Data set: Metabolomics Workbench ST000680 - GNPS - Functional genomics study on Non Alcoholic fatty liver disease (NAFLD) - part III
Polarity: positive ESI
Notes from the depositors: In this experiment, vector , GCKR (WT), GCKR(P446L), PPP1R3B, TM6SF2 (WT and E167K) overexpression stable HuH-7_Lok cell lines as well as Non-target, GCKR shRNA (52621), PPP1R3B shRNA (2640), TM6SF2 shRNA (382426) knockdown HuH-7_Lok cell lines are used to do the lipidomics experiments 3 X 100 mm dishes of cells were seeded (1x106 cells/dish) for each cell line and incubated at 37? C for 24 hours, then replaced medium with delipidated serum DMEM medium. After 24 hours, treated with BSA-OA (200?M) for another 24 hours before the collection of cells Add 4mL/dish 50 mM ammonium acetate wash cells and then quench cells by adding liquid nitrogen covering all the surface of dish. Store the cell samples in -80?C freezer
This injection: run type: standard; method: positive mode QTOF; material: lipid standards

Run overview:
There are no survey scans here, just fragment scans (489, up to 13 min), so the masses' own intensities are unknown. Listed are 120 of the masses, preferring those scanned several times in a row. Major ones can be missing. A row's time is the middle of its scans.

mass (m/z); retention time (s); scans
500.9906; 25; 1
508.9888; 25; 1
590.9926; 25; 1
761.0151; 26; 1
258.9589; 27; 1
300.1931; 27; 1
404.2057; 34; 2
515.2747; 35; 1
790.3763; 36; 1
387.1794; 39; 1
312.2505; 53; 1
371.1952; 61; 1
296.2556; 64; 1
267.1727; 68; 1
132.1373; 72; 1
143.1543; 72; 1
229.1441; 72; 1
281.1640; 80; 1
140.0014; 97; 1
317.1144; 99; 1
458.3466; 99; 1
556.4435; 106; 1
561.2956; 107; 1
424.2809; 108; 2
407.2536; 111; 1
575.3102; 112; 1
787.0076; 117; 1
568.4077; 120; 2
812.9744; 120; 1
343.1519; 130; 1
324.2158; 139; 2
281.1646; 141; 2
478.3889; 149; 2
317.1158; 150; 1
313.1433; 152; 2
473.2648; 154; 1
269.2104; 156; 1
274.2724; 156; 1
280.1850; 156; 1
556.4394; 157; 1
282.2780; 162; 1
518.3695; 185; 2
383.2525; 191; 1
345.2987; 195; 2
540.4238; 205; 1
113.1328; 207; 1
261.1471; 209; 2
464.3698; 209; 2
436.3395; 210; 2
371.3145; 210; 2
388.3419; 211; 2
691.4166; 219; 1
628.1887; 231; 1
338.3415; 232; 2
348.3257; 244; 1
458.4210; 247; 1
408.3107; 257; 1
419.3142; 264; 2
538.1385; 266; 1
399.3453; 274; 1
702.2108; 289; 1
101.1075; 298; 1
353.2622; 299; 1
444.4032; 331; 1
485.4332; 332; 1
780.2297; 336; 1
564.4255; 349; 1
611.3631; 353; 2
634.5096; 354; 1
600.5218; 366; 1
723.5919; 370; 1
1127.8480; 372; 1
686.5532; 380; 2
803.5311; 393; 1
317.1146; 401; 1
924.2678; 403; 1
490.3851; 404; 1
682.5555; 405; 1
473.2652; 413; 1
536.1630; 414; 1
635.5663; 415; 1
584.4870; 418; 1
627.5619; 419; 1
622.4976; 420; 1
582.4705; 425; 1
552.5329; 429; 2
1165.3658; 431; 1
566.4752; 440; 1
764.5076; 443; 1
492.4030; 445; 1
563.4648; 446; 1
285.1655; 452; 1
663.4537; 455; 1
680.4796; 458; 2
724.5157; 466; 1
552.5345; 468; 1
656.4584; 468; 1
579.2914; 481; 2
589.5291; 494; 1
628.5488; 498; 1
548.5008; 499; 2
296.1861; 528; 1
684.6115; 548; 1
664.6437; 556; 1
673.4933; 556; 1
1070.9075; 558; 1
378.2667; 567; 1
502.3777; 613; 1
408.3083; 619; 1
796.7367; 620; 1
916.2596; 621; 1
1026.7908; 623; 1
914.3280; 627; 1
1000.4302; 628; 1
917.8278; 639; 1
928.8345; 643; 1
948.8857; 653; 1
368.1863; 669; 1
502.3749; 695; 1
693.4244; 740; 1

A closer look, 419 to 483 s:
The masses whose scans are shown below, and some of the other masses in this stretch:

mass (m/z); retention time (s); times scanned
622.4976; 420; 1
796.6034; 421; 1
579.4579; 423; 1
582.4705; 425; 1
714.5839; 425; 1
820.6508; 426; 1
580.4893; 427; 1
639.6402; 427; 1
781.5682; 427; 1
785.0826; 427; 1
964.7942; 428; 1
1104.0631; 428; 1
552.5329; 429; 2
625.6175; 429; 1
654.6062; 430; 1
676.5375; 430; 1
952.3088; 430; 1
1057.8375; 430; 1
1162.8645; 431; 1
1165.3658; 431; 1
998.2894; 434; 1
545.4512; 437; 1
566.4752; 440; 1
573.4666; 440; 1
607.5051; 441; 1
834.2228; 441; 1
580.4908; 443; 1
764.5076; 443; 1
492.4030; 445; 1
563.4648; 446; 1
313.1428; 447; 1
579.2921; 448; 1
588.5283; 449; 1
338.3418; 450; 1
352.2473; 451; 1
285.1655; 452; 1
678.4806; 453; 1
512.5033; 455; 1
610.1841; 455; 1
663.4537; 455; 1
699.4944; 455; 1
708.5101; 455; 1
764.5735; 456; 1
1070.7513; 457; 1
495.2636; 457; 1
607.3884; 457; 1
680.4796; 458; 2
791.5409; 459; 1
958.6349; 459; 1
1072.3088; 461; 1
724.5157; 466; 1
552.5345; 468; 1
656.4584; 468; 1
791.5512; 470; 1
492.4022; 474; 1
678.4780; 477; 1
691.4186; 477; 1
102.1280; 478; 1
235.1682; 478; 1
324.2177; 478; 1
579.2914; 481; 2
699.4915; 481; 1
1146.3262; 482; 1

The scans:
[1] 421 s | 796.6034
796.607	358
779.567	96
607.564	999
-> phosphatidylglycerol (or its isomer BMP); PG 36:0; C42H83O10P; [M+NH4]+.
Peak formulas, by exact mass: 607.564: C39H75O4+; 796.607: precursor

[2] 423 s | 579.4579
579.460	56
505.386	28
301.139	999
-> Tentative formulas, best first: C33H64NaO6+ 0.10.

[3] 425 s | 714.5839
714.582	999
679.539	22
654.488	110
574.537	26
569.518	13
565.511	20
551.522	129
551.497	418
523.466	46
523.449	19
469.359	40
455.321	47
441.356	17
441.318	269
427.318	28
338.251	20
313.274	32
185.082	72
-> Composition C41H80NO8+; not identified further.

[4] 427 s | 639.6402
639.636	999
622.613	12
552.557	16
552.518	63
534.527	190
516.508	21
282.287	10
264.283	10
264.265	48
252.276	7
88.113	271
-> Tentative formulas, best first: C40H83N2O3+ 0.63. Top candidate: [M+H]+ of C40H82N2O3. Assuming C40H83N2O3+: peaks explained: 622.613 C40H80NO3+, 88.113 C5H14N+.

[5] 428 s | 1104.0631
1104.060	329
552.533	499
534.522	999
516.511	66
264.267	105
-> Tentative composition C70H139N2O6+. Much of the strong signal is not assigned to this ion.

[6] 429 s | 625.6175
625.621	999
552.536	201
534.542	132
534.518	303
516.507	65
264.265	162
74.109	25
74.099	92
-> Likely inorganic or metal-containing ion.

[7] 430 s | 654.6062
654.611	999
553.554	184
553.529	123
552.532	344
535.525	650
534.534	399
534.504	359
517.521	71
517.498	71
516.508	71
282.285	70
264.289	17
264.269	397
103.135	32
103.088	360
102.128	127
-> Small ions: 103.088 C4H11N2O+, 102.128 C6H16N+.

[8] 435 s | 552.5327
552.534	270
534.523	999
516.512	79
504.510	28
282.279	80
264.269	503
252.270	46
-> The fragments point to ceramide: Cer 18:1;O2/17:0, C35H69NO3, [M+H]+.
Peak formulas, by exact mass: 252.270: C17H34N+; 264.269: C18H34N+; 282.279: C18H36NO+; 516.512: C35H66NO+ (loss of 2 H2O); 534.523: C35H68NO2+ (loss of H2O); 552.534: precursor

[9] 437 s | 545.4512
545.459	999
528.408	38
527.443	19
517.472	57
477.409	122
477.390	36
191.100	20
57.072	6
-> Neutral losses: H2O to 527.443, C5H8 to 477.390.

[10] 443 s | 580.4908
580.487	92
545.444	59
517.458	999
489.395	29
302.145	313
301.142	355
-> Tentative composition C35H66NO5+.
Peak formulas, by exact mass: 517.458: C34H61O3+ (loss of CH5NO2); 580.487: precursor

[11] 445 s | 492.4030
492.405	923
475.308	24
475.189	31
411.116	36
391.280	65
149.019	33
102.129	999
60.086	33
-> Tentative composition C30H54NO4+. This scan alone may not settle the call.
Peak formulas, by exact mass: 102.129: C6H16N+; 492.405: precursor

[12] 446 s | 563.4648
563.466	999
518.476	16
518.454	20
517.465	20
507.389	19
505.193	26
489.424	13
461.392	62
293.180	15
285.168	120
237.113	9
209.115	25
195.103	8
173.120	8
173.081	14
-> Composition C33H64NaO5+; not identified further. This ion alone may not settle the call.

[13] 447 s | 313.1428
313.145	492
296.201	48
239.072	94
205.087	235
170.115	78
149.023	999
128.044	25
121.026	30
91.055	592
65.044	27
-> [M+H]+ of C19H20O4; probably Benzyl butyl phthalate, CCCCOC(=O)c1ccccc1C(=O)OCc1ccccc1 or a near isomer.
Ranked candidates for C19H20O4 [M+H]+: 0.45 Benzyl butyl phthalate, CCCCOC(=O)c1ccccc1C(=O)OCc1ccccc1; 0.55 something else
Peak formulas, by exact mass: 91.055: C7H7+; 149.023: C8H5O3+ (loss of C11H16O); 205.087: C12H13O3+ (loss of C7H8O); 239.072: C15H11O3+ (loss of C4H10O); 313.145: precursor

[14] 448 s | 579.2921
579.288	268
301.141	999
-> Tentative composition C32H44NaO8+. This scan alone may not settle the call.
Peak formulas, by exact mass: 301.141: C16H22NaO4+; 579.288: precursor

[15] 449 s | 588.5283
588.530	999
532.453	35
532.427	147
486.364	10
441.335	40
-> Composition C36H71NNaO3+; not identified further. This ion alone may not settle the call.

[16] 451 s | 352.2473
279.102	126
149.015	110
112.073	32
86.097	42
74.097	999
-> Composition C20H34NO4+; not identified further.
Peak formulas, by exact mass: 74.097: C4H12N+; 86.097: C5H12N+

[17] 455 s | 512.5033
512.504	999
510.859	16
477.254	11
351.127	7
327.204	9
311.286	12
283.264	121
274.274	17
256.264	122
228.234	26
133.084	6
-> Composition C32H66NO3+; not identified further.
Peak formulas, by exact mass: 228.234: C14H30NO+; 256.264: C16H34NO+; 274.274: C16H36NO2+; 283.264: C18H35O2+; 512.504: precursor

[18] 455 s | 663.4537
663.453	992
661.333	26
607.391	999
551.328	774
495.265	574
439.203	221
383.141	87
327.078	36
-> [M+H]+, C42H63O4P, CC(C)(C)c1cc(C(C)(C)C)ccc1OP(=O)(Oc1ccc(C(C)(C)C)cc1C(C)(C)C)Oc1ccc(C(C)(C)C)cc1C(C)(C)C, Tris(2,4-di-tert-butylphenyl)phosphate [level 2].
Peak formulas, by exact mass: 383.141: C22H24O4P+; 439.203: C26H32O4P+; 495.265: C30H40O4P+ (loss of C12H24); 551.328: C34H48O4P+ (loss of C8H16); 607.391: C38H56O4P+ (loss of C4H8); 663.453: precursor

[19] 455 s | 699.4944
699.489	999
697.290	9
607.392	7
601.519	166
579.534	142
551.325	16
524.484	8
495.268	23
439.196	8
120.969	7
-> Likely formula C37H73O8P ([M+Na]+, ion C37H73NaO8P+). Likely class: Glycerophospholipids. This scan alone may not settle the call.
Peak formulas, by exact mass: 120.969: C2H2O4P+; 579.534: C35H72NaO4+ (loss of C2HO4P); 601.519: C37H70NaO4+ (loss of H3PO4); 699.489: precursor

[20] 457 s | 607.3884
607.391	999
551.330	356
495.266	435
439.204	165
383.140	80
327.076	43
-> Likely formula C38H55O4P ([M+H]+, ion C38H56O4P+). Likely class: Organic phosphoric acids and derivatives.
Ranked candidates for C38H55O4P [M+H]+: 0.16 CC(C)(C)c1ccc(OP(=O)(Oc2ccc(C(C)(C)C)cc2C(C)(C)C)Oc2ccc(C(C)(C)C)cc2C(C)(C)C)cc1 (in silico); 0.04 (2-tert-butylphenyl) bis(2,4-ditert-butylphenyl) phosphate, CC(C)(C)c1ccc(OP(=O)(Oc2ccccc2C(C)(C)C)Oc2ccc(C(C)(C)C)cc2C(C)(C)C)c(C(C)(C)C)c1; 0.80 something else
Peak formulas, by exact mass: 327.076: C18H16O4P+; 383.140: C22H24O4P+; 439.204: C26H32O4P+ (loss of C12H24); 495.266: C30H40O4P+ (loss of C8H16); 551.330: C34H48O4P+ (loss of C4H8); 607.391: precursor

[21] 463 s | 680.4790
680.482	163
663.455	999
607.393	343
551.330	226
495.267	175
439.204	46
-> Comes out with scan 18, and together they fit one molecule, C42H63O4P, as [M+H]+ there and [M+NH4]+ here. Likely Tris(2,4-di-tert-butylphenyl)phosphate, CC(C)(C)c1ccc(OP(=O)(Oc2ccc(C(C)(C)C)cc2C(C)(C)C)Oc2ccc(C(C)(C)C)cc2C(C)(C)C)c(C(C)(C)C)c1 (C42H63O4P, [M+NH4]+).
Ranked candidates for C42H63O4P [M+NH4]+: 0.73 Tris(2,4-di-tert-butylphenyl)phosphate, CC(C)(C)c1ccc(OP(=O)(Oc2ccc(C(C)(C)C)cc2C(C)(C)C)Oc2ccc(C(C)(C)C)cc2C(C)(C)C)c(C(C)(C)C)c1; 0.04 tris(3,5-ditert-butylphenyl) phosphate, CC(C)(C)c1cc(OP(=O)(Oc2cc(C(C)(C)C)cc(C(C)(C)C)c2)Oc2cc(C(C)(C)C)cc(C(C)(C)C)c2)cc(C(C)(C)C)c1; 0.23 something else
Peak formulas, by exact mass: 439.204: C26H32O4P+; 495.267: C30H40O4P+ (loss of C12H27N); 551.330: C34H48O4P+ (loss of C8H19N); 607.393: C38H56O4P+ (loss of C4H11N); 663.455: C42H64O4P+ (loss of NH3); 680.482: precursor

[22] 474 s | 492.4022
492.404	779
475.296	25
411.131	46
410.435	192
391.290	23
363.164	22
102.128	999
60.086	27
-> Tentative composition C30H54NO4+. This scan alone may not settle the call.

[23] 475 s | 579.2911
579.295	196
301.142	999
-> Tentative composition C32H44NaO8+. This scan alone may not settle the call.

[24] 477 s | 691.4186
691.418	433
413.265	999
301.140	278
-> Tentative composition C40H60NaO8+. This scan alone may not settle the call.
Peak formulas, by exact mass: 301.140: C16H22NaO4+; 691.418: precursor

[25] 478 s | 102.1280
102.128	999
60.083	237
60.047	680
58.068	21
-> Tentative composition C6H16N+.

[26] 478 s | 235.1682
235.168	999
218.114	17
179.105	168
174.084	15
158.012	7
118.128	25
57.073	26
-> Likely formula C15H22O2 ([M+H]+, ion C15H23O2+).
Ranked candidates for C15H22O2 [M+H]+: 0.45 3,5-Ditert-butyl-4-hydroxybenzaldehyde, CC(C)(C)c1cc(C=O)cc(C(C)(C)C)c1O; 0.23 3,5-Di-tert-butylsalicylaldehyde, CC(C)(C)c1cc(C=O)c(O)c(C(C)(C)C)c1; 0.04 3,5-Di-tert-butylbenzoic acid, CC(C)(C)c1cc(C(=O)O)cc(C(C)(C)C)c1; 0.28 something else
Peak formulas, by exact mass: 179.105: C11H15O2+ (loss of C4H8); 235.168: precursor

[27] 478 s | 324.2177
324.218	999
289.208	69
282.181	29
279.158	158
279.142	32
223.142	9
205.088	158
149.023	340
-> Tentative composition C18H30NO4+. This scan alone may not settle the call.
Peak formulas, by exact mass: 149.023: C8H5O3+; 279.158: C16H23O4+ (loss of C2H7N); 324.218: precursor

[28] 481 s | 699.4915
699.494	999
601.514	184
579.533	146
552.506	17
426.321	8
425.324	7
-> Likely the lipid PA 34:0 (C37H73O8P, [M+Na]+).
Peak formulas, by exact mass: 579.533: C35H72NaO4+ (loss of C2HO4P); 601.514: C37H70NaO4+ (loss of H3PO4); 699.494: precursor

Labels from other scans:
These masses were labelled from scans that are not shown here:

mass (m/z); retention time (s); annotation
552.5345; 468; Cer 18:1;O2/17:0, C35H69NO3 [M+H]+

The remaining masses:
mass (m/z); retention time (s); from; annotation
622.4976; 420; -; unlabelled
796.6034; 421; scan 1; PG 36:0 or its isomer BMP, C42H83O10P [M+NH4]+
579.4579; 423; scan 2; unlabelled
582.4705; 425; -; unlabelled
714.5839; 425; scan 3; probably C41H80NO8+
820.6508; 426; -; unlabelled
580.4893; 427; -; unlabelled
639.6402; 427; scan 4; unlabelled
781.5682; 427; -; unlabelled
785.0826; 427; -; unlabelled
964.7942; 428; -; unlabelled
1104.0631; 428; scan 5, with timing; probably [2M+H]+ of the molecule that gives 552.5329 (Cer 18:1;O2/17:0)
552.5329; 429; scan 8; Cer 18:1;O2/17:0, C35H69NO3 [M+H]+
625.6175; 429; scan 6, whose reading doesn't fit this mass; unlabelled
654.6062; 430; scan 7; unlabelled
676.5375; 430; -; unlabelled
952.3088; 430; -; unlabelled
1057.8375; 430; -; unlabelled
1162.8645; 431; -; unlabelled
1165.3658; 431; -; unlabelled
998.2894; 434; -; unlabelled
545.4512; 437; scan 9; unlabelled
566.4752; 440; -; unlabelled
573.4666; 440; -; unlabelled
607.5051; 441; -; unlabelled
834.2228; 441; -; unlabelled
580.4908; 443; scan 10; tentatively C35H66NO5+
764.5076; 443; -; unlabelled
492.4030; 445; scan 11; tentatively C30H54NO4+
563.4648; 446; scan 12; probably C33H64NaO5+
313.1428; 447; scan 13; likely Benzyl butyl phthalate or an isomer, C19H20O4 [M+H]+, usually a lab contaminant
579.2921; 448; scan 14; tentatively C32H44NaO8+
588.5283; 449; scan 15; probably C36H71NNaO3+
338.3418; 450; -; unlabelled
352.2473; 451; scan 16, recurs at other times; C20H34NO4+ (perhaps background, or a peak's tail)
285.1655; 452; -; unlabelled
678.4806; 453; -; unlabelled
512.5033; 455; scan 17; C32H66NO3+
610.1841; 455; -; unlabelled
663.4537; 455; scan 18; putatively Tris(2,4-di-tert-butylphenyl)phosphate, C42H63O4P [M+H]+, usually a lab contaminant
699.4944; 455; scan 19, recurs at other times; probably C37H73O8P [M+Na]+ (perhaps background, or a peak's tail)
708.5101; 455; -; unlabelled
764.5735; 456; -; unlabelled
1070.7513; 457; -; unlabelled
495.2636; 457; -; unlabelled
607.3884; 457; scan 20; probably C38H55O4P [M+H]+
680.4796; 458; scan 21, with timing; probably [M+NH4]+ of the molecule that gives 663.4537 (putatively Tris(2,4-di-tert-butylphenyl)phosphate), usually a lab contaminant
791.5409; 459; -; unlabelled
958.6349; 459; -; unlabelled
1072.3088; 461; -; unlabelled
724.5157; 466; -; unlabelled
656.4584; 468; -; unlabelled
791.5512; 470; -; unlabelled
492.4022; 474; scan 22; tentatively C30H54NO4+
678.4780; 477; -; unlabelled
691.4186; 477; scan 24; tentatively C40H60NaO8+
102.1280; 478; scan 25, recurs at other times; tentatively C6H16N+ (perhaps background, or a peak's tail)
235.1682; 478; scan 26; probably C15H22O2 [M+H]+
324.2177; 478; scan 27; tentatively C18H30NO4+
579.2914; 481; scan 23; tentatively C32H44NaO8+
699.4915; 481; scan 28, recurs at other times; likely PA 34:0, C37H73O8P [M+Na]+ (perhaps background, or a peak's tail)
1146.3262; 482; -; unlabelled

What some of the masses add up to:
- At 429 s, 2 masses probably come from one molecule, Cer 18:1;O2/17:0 (C35H69NO3): 552.5329 [M+H]+ and 1104.0631 [2M+H]+.
- At 455 s, 2 masses probably come from one molecule, putatively Tris(2,4-di-tert-butylphenyl)phosphate (C42H63O4P), usually a lab contaminant: 663.4537 [M+H]+ and 680.4796 [M+NH4]+.